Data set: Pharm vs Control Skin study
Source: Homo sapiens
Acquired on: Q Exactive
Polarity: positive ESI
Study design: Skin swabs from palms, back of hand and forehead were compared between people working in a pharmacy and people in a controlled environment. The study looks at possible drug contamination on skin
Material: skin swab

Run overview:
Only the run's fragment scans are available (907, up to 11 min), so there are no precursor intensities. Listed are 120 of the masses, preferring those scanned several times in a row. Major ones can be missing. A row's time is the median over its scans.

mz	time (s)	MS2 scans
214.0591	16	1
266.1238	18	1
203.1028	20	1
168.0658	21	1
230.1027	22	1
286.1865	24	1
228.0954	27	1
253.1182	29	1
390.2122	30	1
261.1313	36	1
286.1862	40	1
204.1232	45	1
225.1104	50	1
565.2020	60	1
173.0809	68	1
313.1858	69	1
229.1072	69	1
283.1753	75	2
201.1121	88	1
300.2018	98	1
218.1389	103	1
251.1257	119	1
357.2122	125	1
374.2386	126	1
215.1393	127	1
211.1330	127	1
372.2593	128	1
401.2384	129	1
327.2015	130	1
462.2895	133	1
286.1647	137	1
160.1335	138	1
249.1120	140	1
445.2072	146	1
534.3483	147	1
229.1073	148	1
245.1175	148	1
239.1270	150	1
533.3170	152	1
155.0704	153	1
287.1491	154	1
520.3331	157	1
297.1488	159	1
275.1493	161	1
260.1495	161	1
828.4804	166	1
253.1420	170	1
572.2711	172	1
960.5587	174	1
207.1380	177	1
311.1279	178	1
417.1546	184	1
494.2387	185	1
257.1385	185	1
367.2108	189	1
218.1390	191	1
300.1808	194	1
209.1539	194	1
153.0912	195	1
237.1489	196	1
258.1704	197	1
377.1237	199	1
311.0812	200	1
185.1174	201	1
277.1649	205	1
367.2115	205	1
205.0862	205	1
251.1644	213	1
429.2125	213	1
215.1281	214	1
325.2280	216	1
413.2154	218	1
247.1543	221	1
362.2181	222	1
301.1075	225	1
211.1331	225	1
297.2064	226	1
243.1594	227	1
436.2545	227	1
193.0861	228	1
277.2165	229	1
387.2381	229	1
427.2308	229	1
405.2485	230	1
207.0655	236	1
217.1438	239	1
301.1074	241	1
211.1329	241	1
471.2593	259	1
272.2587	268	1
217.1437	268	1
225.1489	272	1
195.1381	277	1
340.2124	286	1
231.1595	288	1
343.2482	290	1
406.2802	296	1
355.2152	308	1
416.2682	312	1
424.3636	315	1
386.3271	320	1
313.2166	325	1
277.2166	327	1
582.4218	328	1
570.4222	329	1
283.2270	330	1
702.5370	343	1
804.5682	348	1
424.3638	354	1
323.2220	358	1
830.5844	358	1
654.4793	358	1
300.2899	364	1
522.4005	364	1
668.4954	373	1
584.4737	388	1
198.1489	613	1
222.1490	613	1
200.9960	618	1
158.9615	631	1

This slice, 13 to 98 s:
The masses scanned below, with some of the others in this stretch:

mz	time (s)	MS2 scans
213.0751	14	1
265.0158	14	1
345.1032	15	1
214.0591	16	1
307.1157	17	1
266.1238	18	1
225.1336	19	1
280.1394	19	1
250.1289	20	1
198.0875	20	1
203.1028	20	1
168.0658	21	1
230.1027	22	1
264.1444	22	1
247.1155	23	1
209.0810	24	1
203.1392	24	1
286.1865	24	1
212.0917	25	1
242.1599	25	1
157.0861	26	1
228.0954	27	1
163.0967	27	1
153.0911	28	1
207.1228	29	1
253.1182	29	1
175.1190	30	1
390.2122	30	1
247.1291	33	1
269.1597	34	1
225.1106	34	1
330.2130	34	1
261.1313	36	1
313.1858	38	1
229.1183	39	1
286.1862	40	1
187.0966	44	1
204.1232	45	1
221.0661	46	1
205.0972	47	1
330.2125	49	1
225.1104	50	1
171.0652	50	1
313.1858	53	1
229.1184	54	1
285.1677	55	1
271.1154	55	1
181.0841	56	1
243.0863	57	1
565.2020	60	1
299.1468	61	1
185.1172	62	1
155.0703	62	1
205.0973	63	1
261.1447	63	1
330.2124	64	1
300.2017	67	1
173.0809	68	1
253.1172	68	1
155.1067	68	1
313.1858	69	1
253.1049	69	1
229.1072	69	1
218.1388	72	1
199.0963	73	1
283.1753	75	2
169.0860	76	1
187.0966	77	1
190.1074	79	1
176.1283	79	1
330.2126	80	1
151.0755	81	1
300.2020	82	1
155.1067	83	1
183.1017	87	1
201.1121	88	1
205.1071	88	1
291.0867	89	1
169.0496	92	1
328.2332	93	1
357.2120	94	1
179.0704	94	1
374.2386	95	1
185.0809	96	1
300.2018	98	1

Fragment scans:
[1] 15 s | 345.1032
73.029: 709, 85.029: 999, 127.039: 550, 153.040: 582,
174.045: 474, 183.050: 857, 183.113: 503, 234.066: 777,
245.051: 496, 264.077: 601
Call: Losses from the precursor: C6H10O5 to 183.050. By mass alone: 127.039 C6H7O3+, 85.029 C4H5O2+, 73.029 C3H5O2+. No formula scored well. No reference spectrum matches.

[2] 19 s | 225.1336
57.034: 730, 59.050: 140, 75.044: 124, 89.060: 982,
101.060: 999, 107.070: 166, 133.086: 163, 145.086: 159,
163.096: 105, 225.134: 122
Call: Ion C9H21O6+, likely [M+H]+ of C9H20O6; structure open.
Assigned peaks: 57.034: C3H5O+ | 59.050: C3H7O+ | 75.044: C3H7O2+ | 89.060: C4H9O2+ | 101.060: C5H9O2+ | 107.070: C4H11O3+ | 133.086: C6H13O3+ | 145.086: C7H13O3+ | 163.096: C7H15O4+ | 225.134: precursor
Candidates for C9H20O6 [M+H]+, with the chance of each: 3-[2-[2-(2-hydroxyethoxy)ethoxy]ethoxy]propane-1,2-diol, OCCOCCOCCOCC(O)CO (0.22) | OCCOCCOCC(O)COCCO (0.09) | 2-[2,3-bis(2-hydroxyethoxy)propoxy]ethanol, OCCOCC(COCCO)OCCO (0.04) | not listed (0.65)

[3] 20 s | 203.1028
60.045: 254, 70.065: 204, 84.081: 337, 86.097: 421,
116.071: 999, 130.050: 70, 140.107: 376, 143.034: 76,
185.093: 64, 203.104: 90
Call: Ion C8H15N2O4+, likely [M+H]+ of C8H14N2O4; structure open.
Assigned peaks: 60.045: C2H6NO+ | 70.065: C4H8N+ | 84.081: C5H10N+ | 86.097: C5H12N+ | 116.071: C5H10NO2+ | 130.050: C5H8NO3+ | 143.034: C6H7O4+ | 185.093: C8H13N2O3+ | 203.104: precursor
Candidates for C8H14N2O4 [M+H]+, with the chance of each: Ser-Pro, NC(CO)C(=O)N1CCCC1C(=O)O (0.49) | NC(CC(=O)O)C(=O)N1CCCC1O (0.03) | not listed (0.48)

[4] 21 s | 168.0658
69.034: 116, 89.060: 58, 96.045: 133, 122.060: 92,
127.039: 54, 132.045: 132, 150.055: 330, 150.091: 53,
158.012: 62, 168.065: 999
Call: The ion is C8H10NO3+.
Assigned peaks: 69.034: C4H5O+ | 96.045: C5H6NO+ | 122.060: C7H8NO+ | 127.039: C6H7O3+ | 132.045: C8H6NO+ | 150.055: C8H8NO2+ | 168.065: precursor

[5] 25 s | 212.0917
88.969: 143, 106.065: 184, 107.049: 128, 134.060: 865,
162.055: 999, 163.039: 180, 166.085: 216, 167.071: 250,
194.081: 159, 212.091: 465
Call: The ion is C10H14NO4+.
Assigned peaks: 106.065: C7H8N+ | 107.049: C7H7O+ | 134.060: C8H8NO+ | 162.055: C9H8NO2+ | 163.039: C9H7O3+ | 167.071: C9H11O3+ | 194.081: C10H12NO3+ | 212.091: precursor

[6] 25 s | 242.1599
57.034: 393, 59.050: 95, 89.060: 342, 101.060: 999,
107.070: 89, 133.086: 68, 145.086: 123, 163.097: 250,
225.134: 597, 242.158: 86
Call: Ion C9H24NO6+, likely [M+NH4]+ of C9H20O6; structure open.
Assigned peaks: 57.034: C3H5O+ | 59.050: C3H7O+ | 89.060: C4H9O2+ | 101.060: C5H9O2+ | 107.070: C4H11O3+ | 133.086: C6H13O3+ | 145.086: C7H13O3+ | 163.097: C7H15O4+ | 225.134: C9H21O6+ | 242.158: precursor
Candidates for C9H20O6 [M+NH4]+, with the chance of each: 2-[2,3-bis(2-hydroxyethoxy)propoxy]ethanol, OCCOCC(COCCO)OCCO (0.19) | OCCOCCOCC(O)COCCO (0.15) | COCC(O)COCC(O)COCCO (0.04) | OCCOCCOCC(CO)OCCO (0.04) | not listed (0.58)

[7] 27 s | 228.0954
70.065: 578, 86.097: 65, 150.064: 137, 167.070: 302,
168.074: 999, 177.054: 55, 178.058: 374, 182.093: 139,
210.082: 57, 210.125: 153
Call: Losses from the precursor: C2H4O2 to 168.074. By mass alone: 70.065 C4H8N+. Commonly read as 70.065 (proline immonium), though other structures fit. No formula scored well. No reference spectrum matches.

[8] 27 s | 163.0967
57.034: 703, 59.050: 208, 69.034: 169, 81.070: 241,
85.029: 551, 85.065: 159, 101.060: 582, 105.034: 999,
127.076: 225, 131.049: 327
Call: Ion C7H15O4+, likely [M+H]+ of C7H14O4; structure open.
Assigned peaks: 57.034: C3H5O+ | 59.050: C3H7O+ | 69.034: C4H5O+ | 81.070: C6H9+ | 85.029: C4H5O2+ | 85.065: C5H9O+ | 101.060: C5H9O2+ | 127.076: C7H11O2+

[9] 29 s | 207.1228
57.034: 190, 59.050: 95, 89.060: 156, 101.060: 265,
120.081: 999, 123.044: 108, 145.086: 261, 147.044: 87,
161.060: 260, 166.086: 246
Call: Appears at about the same time as scan 6, and the two masses fit one molecule, C9H20O6, as [M+NH4]+ there and [M+H-H2O]+ here. From this scan alone: By mass alone: 145.086 C7H13O3+, 120.081 C8H10N+, 101.060 C5H9O2+, 89.060 C4H9O2+, 59.050 C3H7O+, 57.034 C3H5O+. Commonly read as 120.081 (phenylalanine immonium), 89.060 (polyethylene glycol unit), though other structures fit. No formula scored well. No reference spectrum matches.

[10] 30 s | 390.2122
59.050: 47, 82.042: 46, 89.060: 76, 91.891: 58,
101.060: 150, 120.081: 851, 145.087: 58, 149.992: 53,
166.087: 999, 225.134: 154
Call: Candidate ion formulas, none certain: C18H32NO8+, score 0.79. The first would be C18H28O8 as [M+NH4]+. Under C18H32NO8+: assigned product ions: 225.134 C9H21O6+, 166.087 C9H12NO2+, 145.087 C7H13O3+, 101.060 C5H9O2+, 89.060 C4H9O2+, 59.050 C3H7O+. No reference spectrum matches.

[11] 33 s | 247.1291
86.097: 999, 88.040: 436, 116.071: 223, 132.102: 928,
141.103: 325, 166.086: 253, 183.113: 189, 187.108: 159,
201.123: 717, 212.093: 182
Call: C10H18N2O5, [M+H]+: aspartylleucine or an isomer (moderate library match). CC(C)CC(NC(=O)C(N)CC(=O)O)C(=O)O.
Assigned peaks: 86.097: C5H12N+ | 88.040: C3H6NO2+ | 116.071: C5H10NO2+ | 132.102: C6H14NO2+ | 141.103: C7H13N2O+ | 166.086: C9H12NO2+ | 183.113: C9H15N2O2+ | 187.108: C8H15N2O3+ | 201.123: C9H17N2O3+ | 212.093: C10H14NO4+

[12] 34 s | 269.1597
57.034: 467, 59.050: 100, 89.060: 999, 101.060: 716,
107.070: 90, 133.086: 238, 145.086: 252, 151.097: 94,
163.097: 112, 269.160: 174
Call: Ion C11H25O7+, likely [M+H]+ of C11H24O7; structure open.
Assigned peaks: 57.034: C3H5O+ | 59.050: C3H7O+ | 89.060: C4H9O2+ | 101.060: C5H9O2+ | 107.070: C4H11O3+ | 133.086: C6H13O3+ | 145.086: C7H13O3+ | 151.097: C6H15O4+ | 163.097: C7H15O4+ | 269.160: precursor
Candidates for C11H24O7 [M+H]+, with the chance of each: 1,3-bis[2-(2-hydroxyethoxy)ethoxy]propan-2-ol, OCCOCCOCC(O)COCCOCCO (0.15) | OCCOCCOCCOCC(O)COCCO (in silico) (0.08) | OCCOCCOCCOCCOCC(O)CO (0.08) | 2-[2-[1,3-bis(2-hydroxyethoxy)propan-2-yloxy]ethoxy]ethanol, OCCOCCOC(COCCO)COCCO (0.04) | not listed (0.65)

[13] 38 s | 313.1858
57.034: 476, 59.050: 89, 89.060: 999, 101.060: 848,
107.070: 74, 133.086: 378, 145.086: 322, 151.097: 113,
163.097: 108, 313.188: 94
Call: Ion C13H29O8+, likely [M+H]+ of C13H28O8; structure open. Likely class: Glycerolipids.
Assigned peaks: 57.034: C3H5O+ | 59.050: C3H7O+ | 89.060: C4H9O2+ | 101.060: C5H9O2+ | 107.070: C4H11O3+ | 133.086: C6H13O3+ | 145.086: C7H13O3+ | 151.097: C6H15O4+ | 163.097: C7H15O4+ | 313.188: precursor
Candidates for C13H28O8 [M+H]+, with the chance of each: OCCOCCOCCOCC(O)COCCOCCO (in silico) (0.13) | OCCOCCOCCOCC(CO)OCCOCCO (0.08) | OCCOCCOCC(COCCO)OCCOCCO (0.04) | pentaerythritol ethoxylate (3/4 EO/OH), OCCOCC(COCCO)(COCCO)COCCO (0.03) | not listed (0.72)

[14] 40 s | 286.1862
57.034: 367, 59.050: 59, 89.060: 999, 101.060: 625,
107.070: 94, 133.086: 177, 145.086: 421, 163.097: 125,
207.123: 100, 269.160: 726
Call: Ion C11H28NO7+, likely [M+NH4]+ of C11H24O7; structure open.
Assigned peaks: 57.034: C3H5O+ | 59.050: C3H7O+ | 89.060: C4H9O2+ | 101.060: C5H9O2+ | 107.070: C4H11O3+ | 133.086: C6H13O3+ | 145.086: C7H13O3+ | 207.123: C9H19O5+ | 269.160: C11H25O7+

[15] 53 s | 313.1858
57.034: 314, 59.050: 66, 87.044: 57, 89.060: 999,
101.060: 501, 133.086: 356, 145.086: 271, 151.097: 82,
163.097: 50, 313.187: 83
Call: Ion C13H29O8+, likely [M+H]+ of C13H28O8; structure open.
Assigned peaks: 57.034: C3H5O+ | 59.050: C3H7O+ | 87.044: C4H7O2+ | 89.060: C4H9O2+ | 101.060: C5H9O2+ | 133.086: C6H13O3+ | 145.086: C7H13O3+ | 151.097: C6H15O4+ | 163.097: C7H15O4+ | 313.187: precursor
Candidates for C13H28O8 [M+H]+, with the chance of each: OCCOCCOCCOCC(O)COCCOCCO (in silico) (0.13) | OCCOCCOCCOCC(CO)OCCOCCO (0.08) | OCCOCCOCC(COCCO)OCCOCCO (0.04) | pentaerythritol ethoxylate (3/4 EO/OH), OCCOCC(COCCO)(COCCO)COCCO (0.03) | not listed (0.72)

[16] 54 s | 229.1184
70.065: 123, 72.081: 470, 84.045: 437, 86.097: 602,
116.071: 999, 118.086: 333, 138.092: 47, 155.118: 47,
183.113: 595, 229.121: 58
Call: Ion C10H17N2O4+, likely [M+H]+ of C10H16N2O4; structure open. Likely class: Carboxylic acids and derivatives.
Assigned peaks: 70.065: C4H8N+ | 72.081: C4H10N+ | 84.045: C4H6NO+ | 86.097: C5H12N+ | 116.071: C5H10NO2+ | 118.086: C5H12NO2+ | 138.092: C8H12NO+ | 155.118: C8H15N2O+ | 183.113: C9H15N2O2+ | 229.121: precursor
Candidates for C10H16N2O4 [M+H]+, with the chance of each: Pyroglutamylvaline, CC(C)C(NC(=O)C1CCC(=O)N1)C(=O)O (0.24) | Hydroxyprolyl-Proline, O=C(O)C1CCCN1C(=O)C1CC(O)CN1 (0.03) | CC(C)C(N)C(=O)N1C(=O)CCC1C(=O)O (0.03) | not listed (0.70)

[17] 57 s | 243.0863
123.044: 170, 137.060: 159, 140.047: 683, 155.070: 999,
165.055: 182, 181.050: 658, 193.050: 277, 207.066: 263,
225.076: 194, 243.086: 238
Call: Ion C11H15O6+, likely [M+H]+ of C11H14O6; structure open.
Assigned peaks: 123.044: C7H7O2+ | 137.060: C8H9O2+ | 140.047: C7H8O3+• | 155.070: C8H11O3+ | 165.055: C9H9O3+ | 181.050: C9H9O4+ | 193.050: C10H9O4+ | 207.066: C11H11O4+ | 225.076: C11H13O5+ | 243.086: precursor
Candidates for C11H14O6 [M+H]+, with the chance of each: 2,3-dihydroxy-1-(4-hydroxy-3,5-dimethoxyphenyl)propan-1-one, COc1cc(C(=O)C(O)CO)cc(OC)c1O (0.48) | methyl 2-hydroxy-2-(4-hydroxy-3,5-dimethoxyphenyl)acetate, COC(=O)C(O)c1cc(OC)c(O)c(OC)c1 (0.04) | not listed (0.48)

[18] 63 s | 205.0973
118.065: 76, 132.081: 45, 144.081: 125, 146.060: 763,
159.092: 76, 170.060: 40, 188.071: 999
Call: C11H12N2O2, seen as [M+H]+. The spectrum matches Tryptophan, C(N)(Cc1c[nH]c2ccccc12)C(=O)O (MSI level 2). Ambiguous: O=C(O)CNCc1c[nH]c2ccccc12 fits too.
Assigned peaks: 118.065: C8H8N+ | 132.081: C9H10N+ | 144.081: C10H10N+ | 146.060: C9H8NO+ | 159.092: C10H11N2+ | 170.060: C11H8NO+ | 188.071: C11H10NO2+

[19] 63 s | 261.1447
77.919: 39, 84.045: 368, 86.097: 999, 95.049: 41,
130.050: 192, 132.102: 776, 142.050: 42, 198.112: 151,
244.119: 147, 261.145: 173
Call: gamma-Glutamylleucine, C11H20N2O5, [M+H]+, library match (level 2). SMILES C(CC(C)C)(N=C(O)CCC(N)C(=O)O)C(=O)O Isomers are not excluded.
Assigned peaks: 84.045: C4H6NO+ | 86.097: C5H12N+ | 130.050: C5H8NO3+ | 132.102: C6H14NO2+ | 142.050: C6H8NO3+ | 198.112: C10H16NO3+ | 244.119: C11H18NO5+ | 261.145: precursor

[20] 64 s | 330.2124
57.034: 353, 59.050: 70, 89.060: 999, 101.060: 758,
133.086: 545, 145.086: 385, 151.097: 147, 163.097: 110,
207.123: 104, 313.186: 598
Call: Ion C13H32NO8+, likely [M+NH4]+ of C13H28O8; structure open. Likely class: Glycerolipids.
Assigned peaks: 57.034: C3H5O+ | 59.050: C3H7O+ | 89.060: C4H9O2+ | 101.060: C5H9O2+ | 133.086: C6H13O3+ | 145.086: C7H13O3+ | 151.097: C6H15O4+ | 163.097: C7H15O4+ | 313.186: C13H29O8+
Candidates for C13H28O8 [M+NH4]+, with the chance of each: OCCOCCOCCOCC(O)COCCOCCO (in silico) (0.16) | OCCOCCOCCOCC(CO)OCCOCCO (0.04) | pentaerythritol ethoxylate (3/4 EO/OH), OCCOCC(COCCO)(COCCO)COCCO (0.03) | not listed (0.77)

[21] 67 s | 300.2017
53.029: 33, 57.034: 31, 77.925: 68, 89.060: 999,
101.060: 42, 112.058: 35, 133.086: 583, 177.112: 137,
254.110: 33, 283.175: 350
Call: [M+NH4]+ of C12H26O7: Hexaethylene glycol, OCCOCCOCCOCCOCCOCCO.
Assigned peaks: 89.060: C4H9O2+ (piece *CCOCCO) | 101.060: C5H9O2+ | 133.086: C6H13O3+ (piece *CCOCCOCCO) | 283.175: C12H27O7+
Candidates for C12H26O7 [M+NH4]+, with the chance of each: Hexaethylene glycol, OCCOCCOCCOCCOCCOCCO (0.93) | not listed (0.07)

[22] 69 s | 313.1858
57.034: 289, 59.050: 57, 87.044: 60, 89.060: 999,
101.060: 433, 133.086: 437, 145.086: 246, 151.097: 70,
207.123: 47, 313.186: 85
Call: Elutes with scan 20, and the two masses fit one molecule, C13H28O8, as [M+NH4]+ there and [M+H]+ here. That would make the ion C13H29O8+.
Assigned peaks: 57.034: C3H5O+ | 59.050: C3H7O+ | 87.044: C4H7O2+ | 89.060: C4H9O2+ | 101.060: C5H9O2+ | 133.086: C6H13O3+ | 145.086: C7H13O3+ | 151.097: C6H15O4+ | 207.123: C9H19O5+ | 313.186: precursor
Candidates for C13H28O8 [M+H]+, with the chance of each: OCCOCCOCCOCC(O)COCCOCCO (in silico) (0.13) | OCCOCCOCCOCC(CO)OCCOCCO (0.08) | OCCOCCOCC(COCCO)OCCOCCO (0.04) | pentaerythritol ethoxylate (3/4 EO/OH), OCCOCC(COCCO)(COCCO)COCCO (0.03) | not listed (0.72)

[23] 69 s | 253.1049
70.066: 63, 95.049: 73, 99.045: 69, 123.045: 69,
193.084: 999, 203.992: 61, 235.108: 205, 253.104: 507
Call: Ion C11H18NaO5+, likely [M+Na]+ of C11H18O5; structure open.
Assigned peaks: 95.049: C6H7O+ | 99.045: C5H7O2+ | 123.045: C7H7O2+ | 193.084: C9H14NaO3+ | 253.104: precursor

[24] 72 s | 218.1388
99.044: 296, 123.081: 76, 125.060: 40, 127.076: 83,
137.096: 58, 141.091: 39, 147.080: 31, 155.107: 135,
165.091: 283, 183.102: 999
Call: Ion C10H20NO4+, likely [M+NH4]+ of C10H16O4; structure open.
Assigned peaks: 99.044: C5H7O2+ | 123.081: C8H11O+ | 125.060: C7H9O2+ | 127.076: C7H11O2+ | 137.096: C9H13O+ | 155.107: C9H15O2+ | 165.091: C10H13O2+ | 183.102: C10H15O3+
Candidates for C10H16O4 [M+NH4]+, with the chance of each: 6,9-dioxo-decanoic acid, CC(=O)CCC(=O)CCCCC(=O)O (0.22) | not listed (0.78)

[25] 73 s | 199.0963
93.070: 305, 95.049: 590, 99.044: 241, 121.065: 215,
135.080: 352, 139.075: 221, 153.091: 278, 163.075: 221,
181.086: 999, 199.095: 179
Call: Ion C10H15O4+, likely [M+H]+ of C10H14O4; structure open.
Assigned peaks: 93.070: C7H9+ | 95.049: C6H7O+ | 99.044: C5H7O2+ | 121.065: C8H9O+ | 135.080: C9H11O+ | 139.075: C8H11O2+ | 153.091: C9H13O2+ | 163.075: C10H11O2+ | 181.086: C10H13O3+ | 199.095: precursor

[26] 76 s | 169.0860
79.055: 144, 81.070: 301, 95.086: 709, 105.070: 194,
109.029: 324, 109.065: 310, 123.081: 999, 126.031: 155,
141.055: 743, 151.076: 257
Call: Level 3: related to the [M+H]+ ion of Terrein, CCCC1CC(=O)C(=O)C1=O, with +CH2 (+14.0157 Da). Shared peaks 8, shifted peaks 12. So [M+H]+ of C9H12O3. Treat the relationship as a lead only.
Assigned peaks: 79.055: C6H7+ | 81.070: C6H9+ | 95.086: C7H11+ | 105.070: C8H9+ | 109.029: C6H5O2+ | 109.065: C7H9O+ | 123.081: C8H11O+ | 151.076: C9H11O2+

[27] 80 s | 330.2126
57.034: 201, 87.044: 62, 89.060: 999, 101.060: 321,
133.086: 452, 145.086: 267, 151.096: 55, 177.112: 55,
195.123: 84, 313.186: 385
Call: Ion C13H32NO8+, likely [M+NH4]+ of C13H28O8; structure open.
Assigned peaks: 57.034: C3H5O+ | 87.044: C4H7O2+ | 89.060: C4H9O2+ | 101.060: C5H9O2+ | 133.086: C6H13O3+ | 145.086: C7H13O3+ | 151.096: C6H15O4+ | 177.112: C8H17O4+ | 195.123: C8H19O5+ | 313.186: C13H29O8+
Candidates for C13H28O8 [M+NH4]+, with the chance of each: OCCOCCOCCOCC(O)COCCOCCO (in silico) (0.07) | OCCOCCOCCOCCOCC(O)COCCO (in silico) (0.04) | pentaerythritol ethoxylate (3/4 EO/OH), OCCOCC(COCCO)(COCCO)COCCO (0.03) | not listed (0.86)

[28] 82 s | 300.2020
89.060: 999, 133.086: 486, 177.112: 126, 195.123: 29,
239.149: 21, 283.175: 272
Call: [M+NH4]+ of C12H26O7: Hexaethylene glycol, OCCOCCOCCOCCOCCOCCO.
Assigned peaks: 89.060: C4H9O2+ (piece *CCOCCO) | 133.086: C6H13O3+ (piece *CCOCCOCCO) | 283.175: C12H27O7+
Candidates for C12H26O7 [M+NH4]+, with the chance of each: Hexaethylene glycol, OCCOCCOCCOCCOCCOCCO (0.95) | not listed (0.05)

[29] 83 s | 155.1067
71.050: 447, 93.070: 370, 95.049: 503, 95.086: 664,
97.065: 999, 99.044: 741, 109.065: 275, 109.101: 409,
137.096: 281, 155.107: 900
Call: The ion is C9H15O2+.
Assigned peaks: 71.050: C4H7O+ | 93.070: C7H9+ | 95.049: C6H7O+ | 95.086: C7H11+ | 97.065: C6H9O+ | 99.044: C5H7O2+ | 109.065: C7H9O+ | 109.101: C8H13+ | 137.096: C9H13O+ | 155.107: precursor

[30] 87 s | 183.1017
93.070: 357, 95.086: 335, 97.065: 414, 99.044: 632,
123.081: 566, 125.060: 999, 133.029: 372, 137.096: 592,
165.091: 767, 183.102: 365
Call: The ion is C10H15O3+.
Assigned peaks: 93.070: C7H9+ | 95.086: C7H11+ | 97.065: C6H9O+ | 99.044: C5H7O2+ | 123.081: C8H11O+ | 125.060: C7H9O2+ | 137.096: C9H13O+ | 165.091: C10H13O2+ | 183.102: precursor

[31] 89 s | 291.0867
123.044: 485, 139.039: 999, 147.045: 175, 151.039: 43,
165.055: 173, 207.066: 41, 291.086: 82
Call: [M+H]+, C15H14O6, Oc1cc(O)c2c(c1)OC(c1ccc(O)c(O)c1)C(O)C2, epicatechin [level 2] Ambiguous: 3`,4,4`,5,7-Pentahydroxyflavan (Oc1cc(O)c2c(c1)OC(c1ccc(O)c(O)c1)CC2O) fits too.
Assigned peaks: 123.044: C7H7O2+ | 139.039: C7H7O3+ | 147.045: C9H7O2+ | 151.039: C8H7O3+ | 165.055: C9H9O3+ | 207.066: C11H11O4+ | 291.086: precursor

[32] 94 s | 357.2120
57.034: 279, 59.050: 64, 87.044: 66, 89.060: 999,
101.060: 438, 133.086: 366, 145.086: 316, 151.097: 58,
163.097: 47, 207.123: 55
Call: Ion C15H33O9+, likely [M+H]+ of C15H32O9; structure open. Likely class: Glycerolipids.
Assigned peaks: 57.034: C3H5O+ | 59.050: C3H7O+ | 87.044: C4H7O2+ | 89.060: C4H9O2+ | 101.060: C5H9O2+ | 133.086: C6H13O3+ | 145.086: C7H13O3+ | 151.097: C6H15O4+ | 163.097: C7H15O4+ | 207.123: C9H19O5+
Candidates for C15H32O9 [M+H]+, with the chance of each: 1,3-bis[2-[2-(2-hydroxyethoxy)ethoxy]ethoxy]propan-2-ol, OCCOCCOCCOCC(O)COCCOCCOCCO (0.10) | OCCOCCOCCOCCOCC(O)COCCOCCO (in silico) (0.07) | not listed (0.83)

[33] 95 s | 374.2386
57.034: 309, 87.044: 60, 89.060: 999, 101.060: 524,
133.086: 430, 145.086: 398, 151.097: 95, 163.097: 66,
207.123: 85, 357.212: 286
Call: Elutes with scan 32, and the two masses fit one molecule, C15H32O9, as [M+H]+ there and [M+NH4]+ here. [M+NH4]+ of C15H32O9; a weak lead is 1,3-bis[2-[2-(2-hydroxyethoxy)ethoxy]ethoxy]propan-2-ol, OCCOCCOCCOCC(O)COCCOCCOCCO or something close to it.
Assigned peaks: 57.034: C3H5O+ | 87.044: C4H7O2+ | 89.060: C4H9O2+ | 101.060: C5H9O2+ | 133.086: C6H13O3+ | 145.086: C7H13O3+ | 151.097: C6H15O4+ | 163.097: C7H15O4+ | 357.212: C15H33O9+
Candidates for C15H32O9 [M+NH4]+, with the chance of each: 1,3-bis[2-[2-(2-hydroxyethoxy)ethoxy]ethoxy]propan-2-ol, OCCOCCOCCOCC(O)COCCOCCOCCO (0.32) | OCCOCCOCC(COCCOCCO)OCCOCCO (0.07) | OCCOCCOCCOCCOCCOCCOCC(O)CO (0.04) | not listed (0.57)

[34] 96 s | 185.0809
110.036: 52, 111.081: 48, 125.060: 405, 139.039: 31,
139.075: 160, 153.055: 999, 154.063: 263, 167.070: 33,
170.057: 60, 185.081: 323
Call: 3,4,5-Trimethoxyphenol, C9H12O4, [M+H]+, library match (level 2). SMILES COc1cc(O)cc(OC)c1OC.
Assigned peaks: 125.060: C7H9O2+ | 139.039: C7H7O3+ | 153.055: C8H9O3+ | 154.063: C8H10O3+• | 185.081: precursor

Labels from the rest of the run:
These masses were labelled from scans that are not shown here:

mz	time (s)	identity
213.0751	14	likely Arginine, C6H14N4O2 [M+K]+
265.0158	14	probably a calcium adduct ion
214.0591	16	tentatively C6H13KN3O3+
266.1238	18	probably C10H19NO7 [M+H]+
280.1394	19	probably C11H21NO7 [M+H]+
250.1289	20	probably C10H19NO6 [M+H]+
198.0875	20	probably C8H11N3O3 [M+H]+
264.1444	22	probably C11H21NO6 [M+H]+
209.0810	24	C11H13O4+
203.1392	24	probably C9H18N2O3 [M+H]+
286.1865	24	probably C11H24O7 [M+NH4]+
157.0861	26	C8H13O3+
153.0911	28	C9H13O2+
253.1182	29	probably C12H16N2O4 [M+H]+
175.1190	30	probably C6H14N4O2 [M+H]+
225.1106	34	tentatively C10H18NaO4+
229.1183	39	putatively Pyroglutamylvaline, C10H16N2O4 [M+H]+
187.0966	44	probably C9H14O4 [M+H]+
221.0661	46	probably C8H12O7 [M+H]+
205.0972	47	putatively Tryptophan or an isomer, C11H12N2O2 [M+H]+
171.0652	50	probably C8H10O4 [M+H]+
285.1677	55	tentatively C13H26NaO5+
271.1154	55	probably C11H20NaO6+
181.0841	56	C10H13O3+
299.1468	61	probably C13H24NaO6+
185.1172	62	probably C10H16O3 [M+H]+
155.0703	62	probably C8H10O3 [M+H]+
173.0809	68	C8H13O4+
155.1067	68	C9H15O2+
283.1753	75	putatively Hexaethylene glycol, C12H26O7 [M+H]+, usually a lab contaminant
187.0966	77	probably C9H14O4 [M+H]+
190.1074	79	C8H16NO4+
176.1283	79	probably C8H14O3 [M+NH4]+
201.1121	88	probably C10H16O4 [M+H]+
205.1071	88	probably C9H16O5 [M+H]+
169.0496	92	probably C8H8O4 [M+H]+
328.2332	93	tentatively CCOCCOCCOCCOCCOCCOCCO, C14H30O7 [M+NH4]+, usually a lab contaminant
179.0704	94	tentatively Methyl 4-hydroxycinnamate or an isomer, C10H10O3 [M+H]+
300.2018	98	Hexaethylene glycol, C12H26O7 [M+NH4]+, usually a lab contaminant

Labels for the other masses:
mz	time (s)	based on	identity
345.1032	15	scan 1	unlabelled
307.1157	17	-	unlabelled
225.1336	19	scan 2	probably C9H20O6 [M+H]+
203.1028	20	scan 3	probably C8H14N2O4 [M+H]+
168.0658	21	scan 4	C8H10NO3+
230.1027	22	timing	probably [M+H-2H2O]+ of the molecule that gives 266.1238 (C10H19NO7)
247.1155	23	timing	probably [M+Na]+ of the molecule that gives 225.1336 (C9H20O6)
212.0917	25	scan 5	C10H14NO4+
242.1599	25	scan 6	probably C9H20O6 [M+NH4]+
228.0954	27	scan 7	unlabelled
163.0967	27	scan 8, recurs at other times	probably C7H14O4 [M+H]+ (perhaps background, or a peak's tail)
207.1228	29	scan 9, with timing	probably [M+H-H2O]+ of the molecule that gives 242.1599 (C9H20O6)
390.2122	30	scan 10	unlabelled
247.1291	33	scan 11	tentatively aspartylleucine or an isomer, C10H18N2O5 [M+H]+
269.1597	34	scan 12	probably C11H24O7 [M+H]+
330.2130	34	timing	probably [M+NH4]+ of the molecule that gives 313.1858 (C13H28O8)
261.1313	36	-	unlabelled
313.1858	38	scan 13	probably C13H28O8 [M+H]+
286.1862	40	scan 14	probably C11H24O7 [M+NH4]+
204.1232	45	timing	probably [M+NH4]+ of the molecule that gives 187.0966 (C9H14O4)
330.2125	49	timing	probably [M+NH4]+ of the molecule that gives 313.1858 (C13H28O8)
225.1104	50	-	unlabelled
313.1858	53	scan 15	probably C13H28O8 [M+H]+
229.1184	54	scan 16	probably C10H16N2O4 [M+H]+
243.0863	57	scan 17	probably C11H14O6 [M+H]+
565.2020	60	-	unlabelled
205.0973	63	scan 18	putatively Tryptophan or an isomer, C11H12N2O2 [M+H]+
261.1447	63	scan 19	putatively gamma-Glutamylleucine or an isomer, C11H20N2O5 [M+H]+
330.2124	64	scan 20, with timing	probably [M+NH4]+ of the molecule that gives 313.1858 (C13H28O8)
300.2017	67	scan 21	Hexaethylene glycol, C12H26O7 [M+NH4]+, usually a lab contaminant
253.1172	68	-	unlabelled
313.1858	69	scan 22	probably C13H28O8 [M+H]+
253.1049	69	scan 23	probably C11H18O5 [M+Na]+
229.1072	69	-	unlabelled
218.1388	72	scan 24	probably C10H16O4 [M+NH4]+
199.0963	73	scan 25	probably C10H14O4 [M+H]+
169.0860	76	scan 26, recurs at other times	probably C9H12O3 [M+H]+ (perhaps background, or a peak's tail)
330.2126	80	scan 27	probably C13H28O8 [M+NH4]+
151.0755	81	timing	probably [M+H-2H2O]+ of the molecule that gives 187.0966 (C9H14O4)
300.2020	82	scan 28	Hexaethylene glycol, C12H26O7 [M+NH4]+, usually a lab contaminant
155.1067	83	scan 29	C9H15O2+
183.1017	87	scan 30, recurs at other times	C10H15O3+ (perhaps background, or a peak's tail)
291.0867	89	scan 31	putatively epicatechin or an isomer, C15H14O6 [M+H]+
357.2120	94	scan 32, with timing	probably [M+H]+ of the molecule that gives 374.2386 (C15H32O9), usually a lab contaminant
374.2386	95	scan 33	tentatively 1,3-bis[2-[2-(2-hydroxyethoxy)ethoxy]ethoxy]propan-2-ol or an isomer, C15H32O9 [M+NH4]+, usually a lab contaminant
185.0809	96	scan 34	putatively 3,4,5-Trimethoxyphenol, C9H12O4 [M+H]+

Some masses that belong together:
- At 18 s, 2 masses probably come from one molecule, C10H19NO7: 266.1238 [M+H]+ and 230.1027 [M+H-2H2O]+.
- At 19 s, 2 masses probably come from one molecule, C9H20O6: 225.1336 [M+H]+ and 247.1155 [M+Na]+.
- At 25 s, 2 masses probably come from one molecule, C9H20O6: 242.1599 [M+NH4]+ and 207.1228 [M+H-H2O]+.
- At 38 s, 2 masses probably come from one molecule, C13H28O8: 313.1858 [M+H]+ and 330.2130 [M+NH4]+.
- At 44 s, 2 masses probably come from one molecule, C9H14O4: 187.0966 [M+H]+ and 204.1232 [M+NH4]+.
- At 53 s, 2 masses probably come from one molecule, C13H28O8: 313.1858 [M+H]+ and 330.2125 [M+NH4]+.
- At 69 s, 2 masses probably come from one molecule, C13H28O8: 313.1858 [M+H]+ and 330.2124 [M+NH4]+.
- At 77 s, 2 masses probably come from one molecule, C9H14O4: 187.0966 [M+H]+ and 151.0755 [M+H-2H2O]+.
- At 95 s, 2 masses probably come from one molecule, tentatively 1,3-bis[2-[2-(2-hydroxyethoxy)ethoxy]ethoxy]propan-2-ol or an isomer (C15H32O9), usually a lab contaminant: 374.2386 [M+NH4]+ and 357.2120 [M+H]+.